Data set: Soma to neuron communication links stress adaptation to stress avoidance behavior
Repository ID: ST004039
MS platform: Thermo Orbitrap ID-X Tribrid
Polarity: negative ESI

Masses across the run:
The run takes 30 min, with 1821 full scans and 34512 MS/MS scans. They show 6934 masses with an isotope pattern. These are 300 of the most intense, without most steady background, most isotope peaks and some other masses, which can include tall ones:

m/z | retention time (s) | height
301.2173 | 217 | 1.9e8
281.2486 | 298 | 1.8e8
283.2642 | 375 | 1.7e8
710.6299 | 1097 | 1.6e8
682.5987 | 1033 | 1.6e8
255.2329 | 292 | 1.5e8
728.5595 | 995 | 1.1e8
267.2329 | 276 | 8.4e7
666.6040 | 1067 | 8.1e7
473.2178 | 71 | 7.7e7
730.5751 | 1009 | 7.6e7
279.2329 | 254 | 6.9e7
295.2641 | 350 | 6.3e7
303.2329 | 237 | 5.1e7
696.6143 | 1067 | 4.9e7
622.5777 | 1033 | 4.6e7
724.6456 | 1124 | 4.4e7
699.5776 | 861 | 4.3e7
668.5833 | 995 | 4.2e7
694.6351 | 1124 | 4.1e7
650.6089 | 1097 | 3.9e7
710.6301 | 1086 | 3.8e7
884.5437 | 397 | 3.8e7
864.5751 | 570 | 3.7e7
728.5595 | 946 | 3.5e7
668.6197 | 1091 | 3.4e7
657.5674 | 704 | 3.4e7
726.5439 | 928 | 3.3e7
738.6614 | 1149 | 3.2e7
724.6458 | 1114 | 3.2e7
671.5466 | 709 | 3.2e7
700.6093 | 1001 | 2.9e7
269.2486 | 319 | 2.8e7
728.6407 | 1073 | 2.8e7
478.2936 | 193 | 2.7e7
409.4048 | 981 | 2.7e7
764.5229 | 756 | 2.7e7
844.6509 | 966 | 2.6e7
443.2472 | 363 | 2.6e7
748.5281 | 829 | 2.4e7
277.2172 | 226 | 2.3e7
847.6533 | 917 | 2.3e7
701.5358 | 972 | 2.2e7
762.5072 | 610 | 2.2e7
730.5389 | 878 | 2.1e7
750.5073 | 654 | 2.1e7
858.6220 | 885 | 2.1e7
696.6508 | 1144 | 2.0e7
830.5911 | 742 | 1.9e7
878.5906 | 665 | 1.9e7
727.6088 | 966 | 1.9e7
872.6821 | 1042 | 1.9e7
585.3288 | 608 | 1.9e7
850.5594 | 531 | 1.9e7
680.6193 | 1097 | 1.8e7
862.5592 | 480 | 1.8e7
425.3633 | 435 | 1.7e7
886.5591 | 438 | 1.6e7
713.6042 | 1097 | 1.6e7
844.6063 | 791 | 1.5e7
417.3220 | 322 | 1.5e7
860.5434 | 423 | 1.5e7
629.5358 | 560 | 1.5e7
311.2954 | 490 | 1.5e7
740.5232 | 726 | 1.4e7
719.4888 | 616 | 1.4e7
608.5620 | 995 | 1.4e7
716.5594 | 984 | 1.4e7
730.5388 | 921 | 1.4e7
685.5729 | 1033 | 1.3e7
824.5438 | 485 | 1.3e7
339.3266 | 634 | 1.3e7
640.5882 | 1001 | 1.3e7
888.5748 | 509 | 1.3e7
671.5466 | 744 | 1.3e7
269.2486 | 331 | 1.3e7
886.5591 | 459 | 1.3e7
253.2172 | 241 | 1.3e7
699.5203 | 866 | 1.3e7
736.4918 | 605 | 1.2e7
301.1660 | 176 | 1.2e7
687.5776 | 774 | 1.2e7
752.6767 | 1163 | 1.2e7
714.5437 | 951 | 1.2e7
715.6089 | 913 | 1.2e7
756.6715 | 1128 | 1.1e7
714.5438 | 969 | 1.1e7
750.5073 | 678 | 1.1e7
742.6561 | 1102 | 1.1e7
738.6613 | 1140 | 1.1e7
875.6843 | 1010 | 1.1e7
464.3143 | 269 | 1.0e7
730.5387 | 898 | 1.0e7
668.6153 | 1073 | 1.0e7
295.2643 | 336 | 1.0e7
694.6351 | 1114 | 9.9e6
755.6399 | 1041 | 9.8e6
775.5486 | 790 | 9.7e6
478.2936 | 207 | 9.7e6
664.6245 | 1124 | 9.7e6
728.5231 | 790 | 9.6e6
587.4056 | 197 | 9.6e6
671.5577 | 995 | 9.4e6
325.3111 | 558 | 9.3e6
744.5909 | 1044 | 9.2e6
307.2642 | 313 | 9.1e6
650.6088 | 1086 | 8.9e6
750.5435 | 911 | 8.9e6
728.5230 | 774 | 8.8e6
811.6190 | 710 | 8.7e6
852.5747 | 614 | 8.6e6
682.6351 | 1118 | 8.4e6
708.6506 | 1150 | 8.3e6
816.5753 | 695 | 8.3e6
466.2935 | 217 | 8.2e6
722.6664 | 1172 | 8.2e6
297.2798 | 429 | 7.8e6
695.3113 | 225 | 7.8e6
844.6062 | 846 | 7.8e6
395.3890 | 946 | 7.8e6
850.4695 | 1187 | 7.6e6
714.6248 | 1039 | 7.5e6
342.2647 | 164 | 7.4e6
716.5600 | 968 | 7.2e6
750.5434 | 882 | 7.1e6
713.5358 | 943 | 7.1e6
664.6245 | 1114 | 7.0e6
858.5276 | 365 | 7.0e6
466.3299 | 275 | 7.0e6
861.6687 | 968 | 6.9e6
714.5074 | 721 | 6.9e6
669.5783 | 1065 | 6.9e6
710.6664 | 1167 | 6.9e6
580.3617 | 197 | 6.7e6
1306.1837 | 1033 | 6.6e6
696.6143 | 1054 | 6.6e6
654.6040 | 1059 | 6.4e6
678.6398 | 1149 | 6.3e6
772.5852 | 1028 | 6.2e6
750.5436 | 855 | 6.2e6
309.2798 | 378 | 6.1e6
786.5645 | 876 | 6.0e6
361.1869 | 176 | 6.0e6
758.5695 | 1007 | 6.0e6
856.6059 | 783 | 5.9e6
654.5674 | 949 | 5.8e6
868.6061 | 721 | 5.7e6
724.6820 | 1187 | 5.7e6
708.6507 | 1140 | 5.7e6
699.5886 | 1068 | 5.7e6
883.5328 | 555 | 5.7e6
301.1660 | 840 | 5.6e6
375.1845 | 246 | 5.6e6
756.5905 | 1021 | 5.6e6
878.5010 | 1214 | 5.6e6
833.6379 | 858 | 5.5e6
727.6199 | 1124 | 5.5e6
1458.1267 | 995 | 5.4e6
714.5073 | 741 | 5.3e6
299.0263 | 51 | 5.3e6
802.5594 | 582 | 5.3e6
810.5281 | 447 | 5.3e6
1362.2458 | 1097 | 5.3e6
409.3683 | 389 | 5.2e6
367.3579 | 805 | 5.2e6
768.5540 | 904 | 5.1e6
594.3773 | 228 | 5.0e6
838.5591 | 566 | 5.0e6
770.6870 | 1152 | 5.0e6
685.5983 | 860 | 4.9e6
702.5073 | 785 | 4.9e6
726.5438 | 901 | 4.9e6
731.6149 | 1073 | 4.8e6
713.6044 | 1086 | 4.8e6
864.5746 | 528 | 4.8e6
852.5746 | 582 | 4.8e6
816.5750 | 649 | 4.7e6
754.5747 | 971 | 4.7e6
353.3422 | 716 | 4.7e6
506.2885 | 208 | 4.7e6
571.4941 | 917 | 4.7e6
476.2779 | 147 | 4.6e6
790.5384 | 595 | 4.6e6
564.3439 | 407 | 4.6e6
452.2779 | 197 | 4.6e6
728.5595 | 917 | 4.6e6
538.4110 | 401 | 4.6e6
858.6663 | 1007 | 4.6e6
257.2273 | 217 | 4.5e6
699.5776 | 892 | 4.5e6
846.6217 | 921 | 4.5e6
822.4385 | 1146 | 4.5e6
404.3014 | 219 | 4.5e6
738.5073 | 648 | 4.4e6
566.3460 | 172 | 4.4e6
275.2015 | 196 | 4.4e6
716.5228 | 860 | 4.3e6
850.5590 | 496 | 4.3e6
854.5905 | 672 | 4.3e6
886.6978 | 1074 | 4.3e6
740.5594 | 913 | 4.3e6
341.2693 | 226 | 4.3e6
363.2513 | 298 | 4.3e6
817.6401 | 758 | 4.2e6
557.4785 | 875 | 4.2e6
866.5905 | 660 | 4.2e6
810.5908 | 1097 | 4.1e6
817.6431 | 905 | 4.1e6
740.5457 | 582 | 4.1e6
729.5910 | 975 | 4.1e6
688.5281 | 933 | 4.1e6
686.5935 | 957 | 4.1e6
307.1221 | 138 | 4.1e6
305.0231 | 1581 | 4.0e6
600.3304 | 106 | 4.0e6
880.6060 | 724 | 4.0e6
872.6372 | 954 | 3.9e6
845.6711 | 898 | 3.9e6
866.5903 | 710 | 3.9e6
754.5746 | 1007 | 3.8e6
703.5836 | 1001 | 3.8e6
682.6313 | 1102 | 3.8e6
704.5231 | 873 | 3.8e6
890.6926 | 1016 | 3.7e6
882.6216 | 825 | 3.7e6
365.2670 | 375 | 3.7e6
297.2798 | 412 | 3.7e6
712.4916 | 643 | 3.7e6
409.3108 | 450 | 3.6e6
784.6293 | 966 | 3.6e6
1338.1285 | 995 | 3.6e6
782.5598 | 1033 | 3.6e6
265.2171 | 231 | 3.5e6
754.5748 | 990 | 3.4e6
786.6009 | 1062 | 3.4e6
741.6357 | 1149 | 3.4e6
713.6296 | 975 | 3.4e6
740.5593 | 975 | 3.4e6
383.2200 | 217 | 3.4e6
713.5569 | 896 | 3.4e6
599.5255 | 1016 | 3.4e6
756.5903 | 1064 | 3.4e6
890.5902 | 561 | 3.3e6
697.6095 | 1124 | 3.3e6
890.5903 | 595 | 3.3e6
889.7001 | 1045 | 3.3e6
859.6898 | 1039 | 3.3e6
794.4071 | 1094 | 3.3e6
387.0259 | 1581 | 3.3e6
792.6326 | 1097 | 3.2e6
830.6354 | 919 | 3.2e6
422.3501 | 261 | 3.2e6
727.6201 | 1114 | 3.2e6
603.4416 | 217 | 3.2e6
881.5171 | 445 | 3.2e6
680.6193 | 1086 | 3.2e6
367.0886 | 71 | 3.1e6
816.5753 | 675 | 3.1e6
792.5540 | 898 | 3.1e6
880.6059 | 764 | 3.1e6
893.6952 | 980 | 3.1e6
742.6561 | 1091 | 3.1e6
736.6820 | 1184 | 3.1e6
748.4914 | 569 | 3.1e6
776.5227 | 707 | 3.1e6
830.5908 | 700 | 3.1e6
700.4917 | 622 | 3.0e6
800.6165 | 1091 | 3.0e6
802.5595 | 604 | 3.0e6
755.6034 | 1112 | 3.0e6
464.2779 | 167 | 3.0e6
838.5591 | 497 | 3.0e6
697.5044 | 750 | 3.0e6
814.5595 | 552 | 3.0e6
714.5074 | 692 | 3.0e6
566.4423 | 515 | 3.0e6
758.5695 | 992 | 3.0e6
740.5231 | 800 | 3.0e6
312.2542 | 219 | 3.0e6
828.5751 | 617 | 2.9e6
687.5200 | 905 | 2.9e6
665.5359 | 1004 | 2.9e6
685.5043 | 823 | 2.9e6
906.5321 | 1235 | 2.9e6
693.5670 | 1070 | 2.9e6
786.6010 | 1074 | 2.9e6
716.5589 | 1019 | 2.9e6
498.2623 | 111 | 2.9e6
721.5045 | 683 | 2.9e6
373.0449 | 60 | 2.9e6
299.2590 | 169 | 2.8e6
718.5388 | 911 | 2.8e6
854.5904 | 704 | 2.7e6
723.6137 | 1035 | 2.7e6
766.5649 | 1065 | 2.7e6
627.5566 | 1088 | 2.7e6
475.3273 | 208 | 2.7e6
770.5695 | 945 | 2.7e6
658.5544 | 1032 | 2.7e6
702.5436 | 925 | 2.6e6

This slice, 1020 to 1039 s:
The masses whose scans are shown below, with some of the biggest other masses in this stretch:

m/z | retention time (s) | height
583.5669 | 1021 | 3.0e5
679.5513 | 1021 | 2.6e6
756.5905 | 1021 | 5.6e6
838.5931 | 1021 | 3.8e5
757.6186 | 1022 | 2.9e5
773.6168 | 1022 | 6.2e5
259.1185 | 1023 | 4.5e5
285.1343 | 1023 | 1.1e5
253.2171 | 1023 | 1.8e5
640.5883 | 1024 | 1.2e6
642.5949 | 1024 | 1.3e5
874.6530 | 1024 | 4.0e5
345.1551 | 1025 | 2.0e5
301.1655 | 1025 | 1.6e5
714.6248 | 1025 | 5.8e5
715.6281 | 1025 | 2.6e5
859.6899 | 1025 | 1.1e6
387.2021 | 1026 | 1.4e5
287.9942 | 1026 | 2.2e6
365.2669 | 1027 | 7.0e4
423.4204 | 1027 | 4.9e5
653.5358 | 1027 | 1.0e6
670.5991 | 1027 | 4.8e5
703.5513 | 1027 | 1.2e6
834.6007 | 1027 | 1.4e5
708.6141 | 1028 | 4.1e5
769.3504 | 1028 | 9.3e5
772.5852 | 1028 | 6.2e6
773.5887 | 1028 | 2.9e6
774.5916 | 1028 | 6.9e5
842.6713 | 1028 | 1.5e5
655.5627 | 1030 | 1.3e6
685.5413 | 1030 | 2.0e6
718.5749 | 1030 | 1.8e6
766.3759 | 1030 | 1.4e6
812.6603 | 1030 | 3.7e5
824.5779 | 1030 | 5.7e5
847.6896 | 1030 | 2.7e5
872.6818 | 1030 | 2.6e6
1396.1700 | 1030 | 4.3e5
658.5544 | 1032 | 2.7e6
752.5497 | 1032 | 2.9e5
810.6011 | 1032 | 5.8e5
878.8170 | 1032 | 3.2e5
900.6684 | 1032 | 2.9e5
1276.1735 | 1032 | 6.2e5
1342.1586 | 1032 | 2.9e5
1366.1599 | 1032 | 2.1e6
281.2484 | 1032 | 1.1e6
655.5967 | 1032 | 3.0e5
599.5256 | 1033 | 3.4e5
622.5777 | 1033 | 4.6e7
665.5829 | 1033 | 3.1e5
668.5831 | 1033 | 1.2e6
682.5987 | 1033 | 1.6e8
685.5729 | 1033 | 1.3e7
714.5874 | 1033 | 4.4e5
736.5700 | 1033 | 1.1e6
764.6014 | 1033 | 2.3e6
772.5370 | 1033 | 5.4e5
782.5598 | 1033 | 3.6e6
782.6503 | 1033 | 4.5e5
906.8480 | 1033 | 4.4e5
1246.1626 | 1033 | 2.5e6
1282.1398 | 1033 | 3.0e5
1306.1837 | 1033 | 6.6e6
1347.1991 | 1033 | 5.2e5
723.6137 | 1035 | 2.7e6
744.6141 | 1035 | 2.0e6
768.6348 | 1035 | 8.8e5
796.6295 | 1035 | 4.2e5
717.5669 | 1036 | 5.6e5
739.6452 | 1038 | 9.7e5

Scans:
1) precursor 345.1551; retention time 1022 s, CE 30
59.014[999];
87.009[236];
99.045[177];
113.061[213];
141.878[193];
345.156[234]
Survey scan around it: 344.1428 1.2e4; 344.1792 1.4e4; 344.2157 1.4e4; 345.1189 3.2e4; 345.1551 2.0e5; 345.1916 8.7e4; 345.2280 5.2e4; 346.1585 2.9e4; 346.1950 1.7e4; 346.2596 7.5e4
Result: The ion is C16H25O8-.
Peaks: 345.156 C16H25O8- (precursor); 113.061 C6H9O2-; 99.045 C5H7O2-; 87.009 C3H3O3-; 59.014 C2H3O2-

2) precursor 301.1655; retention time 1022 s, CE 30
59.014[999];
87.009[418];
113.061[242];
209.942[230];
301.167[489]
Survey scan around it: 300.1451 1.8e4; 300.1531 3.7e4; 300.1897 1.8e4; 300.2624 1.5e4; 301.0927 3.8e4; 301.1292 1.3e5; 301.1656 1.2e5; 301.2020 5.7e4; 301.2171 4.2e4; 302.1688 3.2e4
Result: The ion is C15H25O6-.
Peaks: 301.167 C15H25O6- (precursor); 113.061 C6H9O2-; 87.009 C3H3O3-; 59.014 C2H3O2-

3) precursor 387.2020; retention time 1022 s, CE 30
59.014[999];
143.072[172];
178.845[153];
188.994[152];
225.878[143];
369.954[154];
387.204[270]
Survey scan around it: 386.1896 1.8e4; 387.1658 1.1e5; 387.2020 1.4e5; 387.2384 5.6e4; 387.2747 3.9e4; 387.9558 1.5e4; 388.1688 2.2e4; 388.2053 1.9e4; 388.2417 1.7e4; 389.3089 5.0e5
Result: Ion formula probably C19H31O8-. The spectrum may be mixed.
Peaks: 387.204 C19H31O8- (precursor); 143.072 C7H11O3-; 59.014 C2H3O2-

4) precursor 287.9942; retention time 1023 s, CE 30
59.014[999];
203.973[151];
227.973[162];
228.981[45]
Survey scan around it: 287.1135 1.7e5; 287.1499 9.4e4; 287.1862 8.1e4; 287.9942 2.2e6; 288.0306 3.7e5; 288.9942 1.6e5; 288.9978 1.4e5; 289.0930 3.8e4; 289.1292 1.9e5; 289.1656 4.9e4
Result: Mass differences fit C2H4O2 to 227.973. Candidate ion formulas, none certain: C8H8N3O5P2-, score 0.58; C6H11NO8PS-, score 0.17. If right, neutral C8H9N3O5P2, [M-H]-. Assuming C8H8N3O5P2-: fragments: 227.973 C6H4N3O3P2-, 203.973 C4H4N3O3P2-, 59.014 C2H3O2-.

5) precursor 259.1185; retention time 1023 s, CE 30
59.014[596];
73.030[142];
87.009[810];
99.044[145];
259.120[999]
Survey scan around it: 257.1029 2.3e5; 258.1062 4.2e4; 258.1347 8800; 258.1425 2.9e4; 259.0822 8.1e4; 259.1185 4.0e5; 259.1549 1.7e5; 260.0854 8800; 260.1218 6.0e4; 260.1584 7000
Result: The ion is C12H19O6-.
Peaks: 259.120 C12H19O6- (precursor); 99.044 C5H7O2-; 87.009 C3H3O3-; 73.030 C3H5O2-; 59.014 C2H3O2-

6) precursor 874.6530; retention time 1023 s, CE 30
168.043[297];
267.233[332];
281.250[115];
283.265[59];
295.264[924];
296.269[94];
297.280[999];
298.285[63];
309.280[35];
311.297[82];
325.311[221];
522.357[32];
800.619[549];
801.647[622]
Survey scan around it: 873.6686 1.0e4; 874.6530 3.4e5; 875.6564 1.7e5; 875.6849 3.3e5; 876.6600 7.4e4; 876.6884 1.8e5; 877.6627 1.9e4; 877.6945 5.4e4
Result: PC 19:0_19:1, C46H90NO8P, [M+CH3COO]-; phosphatidylcholine by its class-specific fragments.
Peaks: 800.619 C45H87NO8P- loss of C3H6O2; 325.311 C21H41O2-; 297.280 C19H37O2-; 295.264 C19H35O2-; 267.233 C17H31O2-; 168.043 C4H11NO4P-

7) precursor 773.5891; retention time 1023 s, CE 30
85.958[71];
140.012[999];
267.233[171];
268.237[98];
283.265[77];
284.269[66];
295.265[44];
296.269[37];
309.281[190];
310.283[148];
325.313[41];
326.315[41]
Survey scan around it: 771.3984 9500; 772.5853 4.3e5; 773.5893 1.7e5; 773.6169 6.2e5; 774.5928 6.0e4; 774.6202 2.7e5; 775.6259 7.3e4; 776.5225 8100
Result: [M-H]- of PE 38:1, C43H84NO8P. The selected precursor is its M+1 isotope peak. The spectrum may be mixed.

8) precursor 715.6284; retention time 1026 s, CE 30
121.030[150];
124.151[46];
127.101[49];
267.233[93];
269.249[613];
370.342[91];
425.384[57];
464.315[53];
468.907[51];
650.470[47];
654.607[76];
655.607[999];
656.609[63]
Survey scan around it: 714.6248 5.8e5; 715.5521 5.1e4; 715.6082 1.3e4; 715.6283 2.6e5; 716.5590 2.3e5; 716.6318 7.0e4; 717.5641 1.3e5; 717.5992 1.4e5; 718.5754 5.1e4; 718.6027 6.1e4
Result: The ion is C42H84NO7-. The selected precursor is its M+1 isotope peak.

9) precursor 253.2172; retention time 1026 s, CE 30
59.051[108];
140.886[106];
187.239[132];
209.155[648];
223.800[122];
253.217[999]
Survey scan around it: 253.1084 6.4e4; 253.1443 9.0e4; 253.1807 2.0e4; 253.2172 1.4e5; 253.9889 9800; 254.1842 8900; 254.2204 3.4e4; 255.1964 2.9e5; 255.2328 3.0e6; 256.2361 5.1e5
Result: Ion formula probably C16H29O2-. Possibly formed in the source. The spectrum may be mixed.
Peaks: 253.217 C16H29O2- (precursor); 209.155 C13H21O2- loss of C3H8; 59.051 C3H7O-

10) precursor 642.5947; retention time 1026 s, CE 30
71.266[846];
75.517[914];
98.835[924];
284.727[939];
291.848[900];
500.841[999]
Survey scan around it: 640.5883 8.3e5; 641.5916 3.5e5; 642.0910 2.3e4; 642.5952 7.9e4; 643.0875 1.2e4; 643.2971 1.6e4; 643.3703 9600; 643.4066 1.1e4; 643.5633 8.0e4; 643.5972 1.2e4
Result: Ion formula probably C39H78NO5-. The selected precursor is its M+2 isotope peak.

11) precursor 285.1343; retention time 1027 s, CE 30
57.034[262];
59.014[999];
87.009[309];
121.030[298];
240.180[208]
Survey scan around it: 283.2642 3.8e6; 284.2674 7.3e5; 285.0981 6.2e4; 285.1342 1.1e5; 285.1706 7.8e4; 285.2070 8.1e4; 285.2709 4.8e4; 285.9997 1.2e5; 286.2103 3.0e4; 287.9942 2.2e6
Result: The ion is C14H21O6-.
Peaks: 121.030 C7H5O2-; 87.009 C3H3O3-; 59.014 C2H3O2-; 57.034 C3H5O-

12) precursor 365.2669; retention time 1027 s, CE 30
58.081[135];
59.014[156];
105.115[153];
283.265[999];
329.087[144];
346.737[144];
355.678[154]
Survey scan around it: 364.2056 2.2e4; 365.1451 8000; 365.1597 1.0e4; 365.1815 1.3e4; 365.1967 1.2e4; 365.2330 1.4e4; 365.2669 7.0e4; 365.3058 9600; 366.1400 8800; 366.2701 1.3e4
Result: Candidate ion formulas, none certain: C20H36F3O2-, score 0.09.

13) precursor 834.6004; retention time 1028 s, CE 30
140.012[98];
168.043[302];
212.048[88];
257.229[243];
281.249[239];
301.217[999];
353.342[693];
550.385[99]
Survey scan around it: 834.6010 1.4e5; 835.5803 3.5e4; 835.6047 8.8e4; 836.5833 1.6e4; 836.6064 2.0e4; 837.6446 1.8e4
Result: Fragments are those of a phosphatidylethanolamine. Mass fits PE 20:5_23:0, C48H86NO8P, as [M-H]-.
Peaks: 353.342 C23H45O2-; 301.217 C20H29O2-; 281.249 C18H33O2-; 212.048 C9H11NO3P-; 168.043 C4H11NO4P-; 140.012 C2H7NO4P-

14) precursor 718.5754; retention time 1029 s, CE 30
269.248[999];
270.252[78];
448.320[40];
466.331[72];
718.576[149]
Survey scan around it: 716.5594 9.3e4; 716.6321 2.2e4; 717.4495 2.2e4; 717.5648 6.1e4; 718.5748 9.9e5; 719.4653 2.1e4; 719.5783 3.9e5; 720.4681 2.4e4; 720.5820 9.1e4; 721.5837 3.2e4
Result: The ion is C40H81NO7P-. Likely class: Glycerophospholipids.
Peaks: 718.576 C40H81NO7P- (precursor); 466.331 C23H49NO6P-; 448.320 C23H47NO5P-; 269.248 C17H33O2-

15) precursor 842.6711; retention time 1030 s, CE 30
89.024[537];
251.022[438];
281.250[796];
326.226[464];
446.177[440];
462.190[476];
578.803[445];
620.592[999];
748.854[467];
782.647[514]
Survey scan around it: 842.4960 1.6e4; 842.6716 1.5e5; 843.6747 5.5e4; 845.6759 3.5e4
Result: Ion formula probably C48H92NO10-.

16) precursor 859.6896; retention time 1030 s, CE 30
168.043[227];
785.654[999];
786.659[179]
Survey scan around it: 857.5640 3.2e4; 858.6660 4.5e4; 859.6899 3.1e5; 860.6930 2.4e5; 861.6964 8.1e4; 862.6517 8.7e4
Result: [M+CH3COO]- of SM 41:1;O2, C46H93N2O6P.
Peaks: 785.654 C45H90N2O6P- loss of C3H6O2; 168.043 C4H11NO4P-

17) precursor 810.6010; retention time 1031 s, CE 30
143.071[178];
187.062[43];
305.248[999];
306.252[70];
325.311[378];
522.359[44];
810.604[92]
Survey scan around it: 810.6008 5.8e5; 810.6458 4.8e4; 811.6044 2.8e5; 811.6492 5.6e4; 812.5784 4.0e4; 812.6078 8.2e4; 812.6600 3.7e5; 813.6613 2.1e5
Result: [M-H]- of PE 20:3_21:0, C46H86NO8P (rule-based lipid annotation).
Peaks: 810.604 C46H85NO8P- (precursor); 325.311 C21H41O2-; 305.248 C20H33O2-; 187.062 C8H11O5-; 143.071 C7H11O3-

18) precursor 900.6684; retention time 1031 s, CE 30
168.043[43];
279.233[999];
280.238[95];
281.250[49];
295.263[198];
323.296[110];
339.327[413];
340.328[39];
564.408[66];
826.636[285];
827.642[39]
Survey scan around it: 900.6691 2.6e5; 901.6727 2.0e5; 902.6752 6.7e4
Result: PC 18:2_22:0, C48H92NO8P, [M+CH3COO]-; phosphatidylcholine by its class-specific fragments.
Peaks: 339.327 C22H43O2-; 323.296 C21H39O2-; 295.263 C19H35O2-; 281.250 C18H33O2-; 279.233 C18H31O2-; 168.043 C4H11NO4P-

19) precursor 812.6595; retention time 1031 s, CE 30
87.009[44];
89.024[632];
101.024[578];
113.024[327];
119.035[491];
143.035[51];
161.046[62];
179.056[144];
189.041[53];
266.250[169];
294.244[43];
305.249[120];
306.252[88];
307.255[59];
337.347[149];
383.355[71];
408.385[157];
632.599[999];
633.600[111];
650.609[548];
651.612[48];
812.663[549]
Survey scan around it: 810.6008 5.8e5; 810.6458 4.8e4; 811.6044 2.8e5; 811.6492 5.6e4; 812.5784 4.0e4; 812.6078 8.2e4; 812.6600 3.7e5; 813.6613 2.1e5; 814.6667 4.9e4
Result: [M-H]- of HexCer 41:1;O3, C47H91NO9.
Peaks: 812.663 C47H90NO9- (precursor); 650.609 C41H80NO4-; 632.599 C41H78NO3-; 408.385 C26H50NO2-; 337.347 C23H45O-; 305.249 C20H33O2-; 294.244 C18H32NO2-; 266.250 C17H32NO-; 189.041 C7H9O6-; 179.056 C6H11O6-; 161.046 C6H9O5-; 143.035 C6H7O4-; 119.035 C4H7O4-; 113.024 C5H5O3-; 101.024 C4H5O3-; 89.024 C3H5O3-; 87.009 C3H3O3-

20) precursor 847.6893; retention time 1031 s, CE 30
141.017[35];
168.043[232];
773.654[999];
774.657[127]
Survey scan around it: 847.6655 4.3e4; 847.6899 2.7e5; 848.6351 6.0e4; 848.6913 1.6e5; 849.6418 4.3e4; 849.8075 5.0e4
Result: [M+CH3COO]- of SM 40:0;O2, C45H93N2O6P.
Peaks: 773.654 C44H90N2O6P- loss of C3H6O2; 168.043 C4H11NO4P-

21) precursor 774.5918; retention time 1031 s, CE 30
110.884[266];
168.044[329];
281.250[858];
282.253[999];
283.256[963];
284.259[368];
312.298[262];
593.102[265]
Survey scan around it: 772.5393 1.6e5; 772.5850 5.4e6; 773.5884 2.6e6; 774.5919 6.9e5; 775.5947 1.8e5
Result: The ion is C43H83NO8P-. Likely class: Glycerophospholipids. The selected precursor is its M+2 isotope peak.

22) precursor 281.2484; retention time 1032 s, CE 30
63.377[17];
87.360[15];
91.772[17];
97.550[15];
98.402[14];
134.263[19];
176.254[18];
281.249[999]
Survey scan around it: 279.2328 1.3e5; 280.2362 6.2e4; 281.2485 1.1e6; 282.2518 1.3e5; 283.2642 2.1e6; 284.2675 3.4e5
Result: Ion formula probably C18H33O2-. A better scan would help confirm this.

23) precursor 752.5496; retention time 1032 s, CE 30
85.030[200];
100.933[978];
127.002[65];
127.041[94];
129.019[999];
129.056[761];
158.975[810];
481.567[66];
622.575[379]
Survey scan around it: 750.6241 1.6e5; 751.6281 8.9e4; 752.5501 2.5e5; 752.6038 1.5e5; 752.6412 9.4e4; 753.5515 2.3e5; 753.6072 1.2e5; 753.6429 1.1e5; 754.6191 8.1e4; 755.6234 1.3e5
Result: Unassigned.

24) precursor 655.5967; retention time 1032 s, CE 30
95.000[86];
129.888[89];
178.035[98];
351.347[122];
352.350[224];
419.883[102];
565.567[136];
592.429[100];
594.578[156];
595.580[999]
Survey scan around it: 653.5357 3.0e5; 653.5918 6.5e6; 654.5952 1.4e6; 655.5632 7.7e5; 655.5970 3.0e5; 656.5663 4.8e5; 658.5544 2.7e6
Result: Likely inorganic or metal-containing ion. The spectrum may be mixed.

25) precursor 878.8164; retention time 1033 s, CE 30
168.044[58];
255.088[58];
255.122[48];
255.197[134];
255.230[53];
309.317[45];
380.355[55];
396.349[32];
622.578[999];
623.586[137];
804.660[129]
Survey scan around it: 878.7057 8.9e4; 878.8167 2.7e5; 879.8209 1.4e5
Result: Ion formula probably C55H108NO6-. A better scan would help confirm this.
Peaks: 622.578 C39H76NO4-; 309.317 C21H41O-; 255.197 C15H27O3-

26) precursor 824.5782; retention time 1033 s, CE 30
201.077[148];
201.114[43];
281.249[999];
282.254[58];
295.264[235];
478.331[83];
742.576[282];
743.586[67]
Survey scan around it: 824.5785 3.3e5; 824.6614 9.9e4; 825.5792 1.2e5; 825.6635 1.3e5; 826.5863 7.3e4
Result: Tentatively the lipid PE O-38:2 (C43H84NO7P, [M-H+HCOONa]-). This ion alone may not settle the call.
Peaks: 742.576 C42H81NO7P- loss of C2H3NaO2; 478.331 C24H49NO6P-; 295.264 C19H35O2-; 281.249 C18H33O2-; 201.114 C10H17O4-; 201.077 C9H13O5-

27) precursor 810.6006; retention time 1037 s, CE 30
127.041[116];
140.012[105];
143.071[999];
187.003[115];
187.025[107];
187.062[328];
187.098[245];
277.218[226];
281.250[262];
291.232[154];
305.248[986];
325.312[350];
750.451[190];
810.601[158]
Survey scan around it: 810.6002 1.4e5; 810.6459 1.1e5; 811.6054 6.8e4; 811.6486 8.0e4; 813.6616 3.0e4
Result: The fragments point to phosphatidylethanolamine: PE 20:3_21:0, C46H86NO8P, [M-H]-.
Peaks: 810.601 C46H85NO8P- (precursor); 325.312 C21H41O2-; 305.248 C20H33O2-; 291.232 C19H31O2-; 277.218 C18H29O2-; 187.098 C9H15O4-; 187.062 C8H11O5-; 143.071 C7H11O3-; 140.012 C2H7NO4P-; 127.041 C6H7O3-

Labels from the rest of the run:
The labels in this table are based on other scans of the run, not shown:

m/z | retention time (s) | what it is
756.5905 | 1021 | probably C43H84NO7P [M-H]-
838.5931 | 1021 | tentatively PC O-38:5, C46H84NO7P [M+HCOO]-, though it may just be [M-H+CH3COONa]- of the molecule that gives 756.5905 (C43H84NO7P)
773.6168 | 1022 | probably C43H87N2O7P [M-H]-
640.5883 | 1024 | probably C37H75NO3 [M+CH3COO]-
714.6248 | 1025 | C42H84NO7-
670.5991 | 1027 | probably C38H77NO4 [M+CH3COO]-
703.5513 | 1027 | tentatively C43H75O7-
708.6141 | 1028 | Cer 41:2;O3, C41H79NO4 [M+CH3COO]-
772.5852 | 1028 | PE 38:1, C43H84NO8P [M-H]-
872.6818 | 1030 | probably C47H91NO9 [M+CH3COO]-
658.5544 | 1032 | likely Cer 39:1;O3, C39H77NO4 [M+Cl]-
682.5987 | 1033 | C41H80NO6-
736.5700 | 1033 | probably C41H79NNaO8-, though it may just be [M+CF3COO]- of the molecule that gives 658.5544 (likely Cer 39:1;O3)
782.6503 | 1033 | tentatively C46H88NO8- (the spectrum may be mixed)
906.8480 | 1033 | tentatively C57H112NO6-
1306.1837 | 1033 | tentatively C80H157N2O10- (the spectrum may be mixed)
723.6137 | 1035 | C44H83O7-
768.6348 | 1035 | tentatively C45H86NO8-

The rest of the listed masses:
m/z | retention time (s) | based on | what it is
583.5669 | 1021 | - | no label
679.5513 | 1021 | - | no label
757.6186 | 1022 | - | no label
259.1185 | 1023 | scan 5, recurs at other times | C12H19O6- (perhaps background, or a peak's tail)
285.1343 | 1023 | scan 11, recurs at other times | C14H21O6- (perhaps background, or a peak's tail)
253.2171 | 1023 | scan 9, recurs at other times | tentatively C16H29O2- (the spectrum may be mixed) (perhaps background, or a peak's tail)
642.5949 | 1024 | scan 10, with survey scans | probably an isotope peak of 640.5883
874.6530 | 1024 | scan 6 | PC 19:0_19:1, C46H90NO8P [M+CH3COO]-
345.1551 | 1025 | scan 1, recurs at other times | C16H25O8- (perhaps background, or a peak's tail)
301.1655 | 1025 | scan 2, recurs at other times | C15H25O6- (perhaps background, or a peak's tail)
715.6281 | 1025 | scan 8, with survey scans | probably an isotope peak of 714.6248
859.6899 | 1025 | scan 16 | SM 41:1;O2, C46H93N2O6P [M+CH3COO]-
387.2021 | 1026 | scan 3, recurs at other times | tentatively C19H31O8- (the spectrum may be mixed) (perhaps background, or a peak's tail)
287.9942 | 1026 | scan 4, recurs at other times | no label (perhaps background, or a peak's tail)
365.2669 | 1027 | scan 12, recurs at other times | no label (perhaps background, or a peak's tail)
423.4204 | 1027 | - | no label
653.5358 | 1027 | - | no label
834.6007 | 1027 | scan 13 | PE 20:5_23:0, C48H86NO8P [M-H]-
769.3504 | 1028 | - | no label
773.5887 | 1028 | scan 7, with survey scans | probably an isotope peak of 772.5852
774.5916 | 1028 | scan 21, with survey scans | probably an isotope peak of 772.5852
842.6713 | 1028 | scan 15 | tentatively C48H92NO10-
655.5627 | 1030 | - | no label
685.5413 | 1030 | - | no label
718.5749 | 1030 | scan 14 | C40H81NO7P-
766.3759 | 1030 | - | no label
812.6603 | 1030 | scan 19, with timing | probably [M-H]- of the molecule that gives 872.6818 (C47H91NO9)
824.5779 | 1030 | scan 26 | tentatively PE O-38:2, C43H84NO7P [M-H+HCOONa]-
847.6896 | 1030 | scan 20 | SM 40:0;O2, C45H93N2O6P [M+CH3COO]-
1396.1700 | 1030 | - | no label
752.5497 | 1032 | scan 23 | no label
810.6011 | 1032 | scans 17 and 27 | PE 20:3_21:0, C46H86NO8P [M-H]-
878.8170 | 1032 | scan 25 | tentatively C55H108NO6-
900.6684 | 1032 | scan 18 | PC 18:2_22:0, C48H92NO8P [M+CH3COO]-
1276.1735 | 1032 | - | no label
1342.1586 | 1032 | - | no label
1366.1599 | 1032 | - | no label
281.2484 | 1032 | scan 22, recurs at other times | tentatively C18H33O2- (perhaps background, or a peak's tail)
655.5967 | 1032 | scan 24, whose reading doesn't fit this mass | no label
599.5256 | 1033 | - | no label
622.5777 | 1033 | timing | probably [M-H]- of the molecule that gives 658.5544 (likely Cer 39:1;O3)
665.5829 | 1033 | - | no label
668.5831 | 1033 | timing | probably [M+HCOO]- of the molecule that gives 658.5544 (likely Cer 39:1;O3)
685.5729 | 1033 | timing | probably [M+NO3]- of the molecule that gives 658.5544 (likely Cer 39:1;O3)
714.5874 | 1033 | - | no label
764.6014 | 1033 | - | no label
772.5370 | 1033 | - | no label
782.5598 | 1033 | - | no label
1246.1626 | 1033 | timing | probably [2M-H]- of the molecule that gives 658.5544 (likely Cer 39:1;O3)
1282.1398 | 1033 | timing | probably [M+Cl]- of the molecule that gives 1306.1837 (tentatively C78H154N2O8)
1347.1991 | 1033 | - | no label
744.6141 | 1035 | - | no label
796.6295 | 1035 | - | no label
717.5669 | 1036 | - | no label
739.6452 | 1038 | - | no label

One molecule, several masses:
- At 1030 s, 2 masses probably come from one molecule, C47H91NO9: 872.6818 [M+CH3COO]- and 812.6603 [M-H]-.
- At 1032 s, 5 masses probably come from one molecule, likely Cer 39:1;O3 (C39H77NO4): 658.5544 [M+Cl]-, 622.5777 [M-H]-, 668.5831 [M+HCOO]-, 685.5729 [M+NO3]- and 1246.1626 [2M-H]-.
- At 1033 s, 2 masses probably come from one molecule, C78H154N2O8: 1306.1837 [M+CH3COO]- and 1282.1398 [M+Cl]-.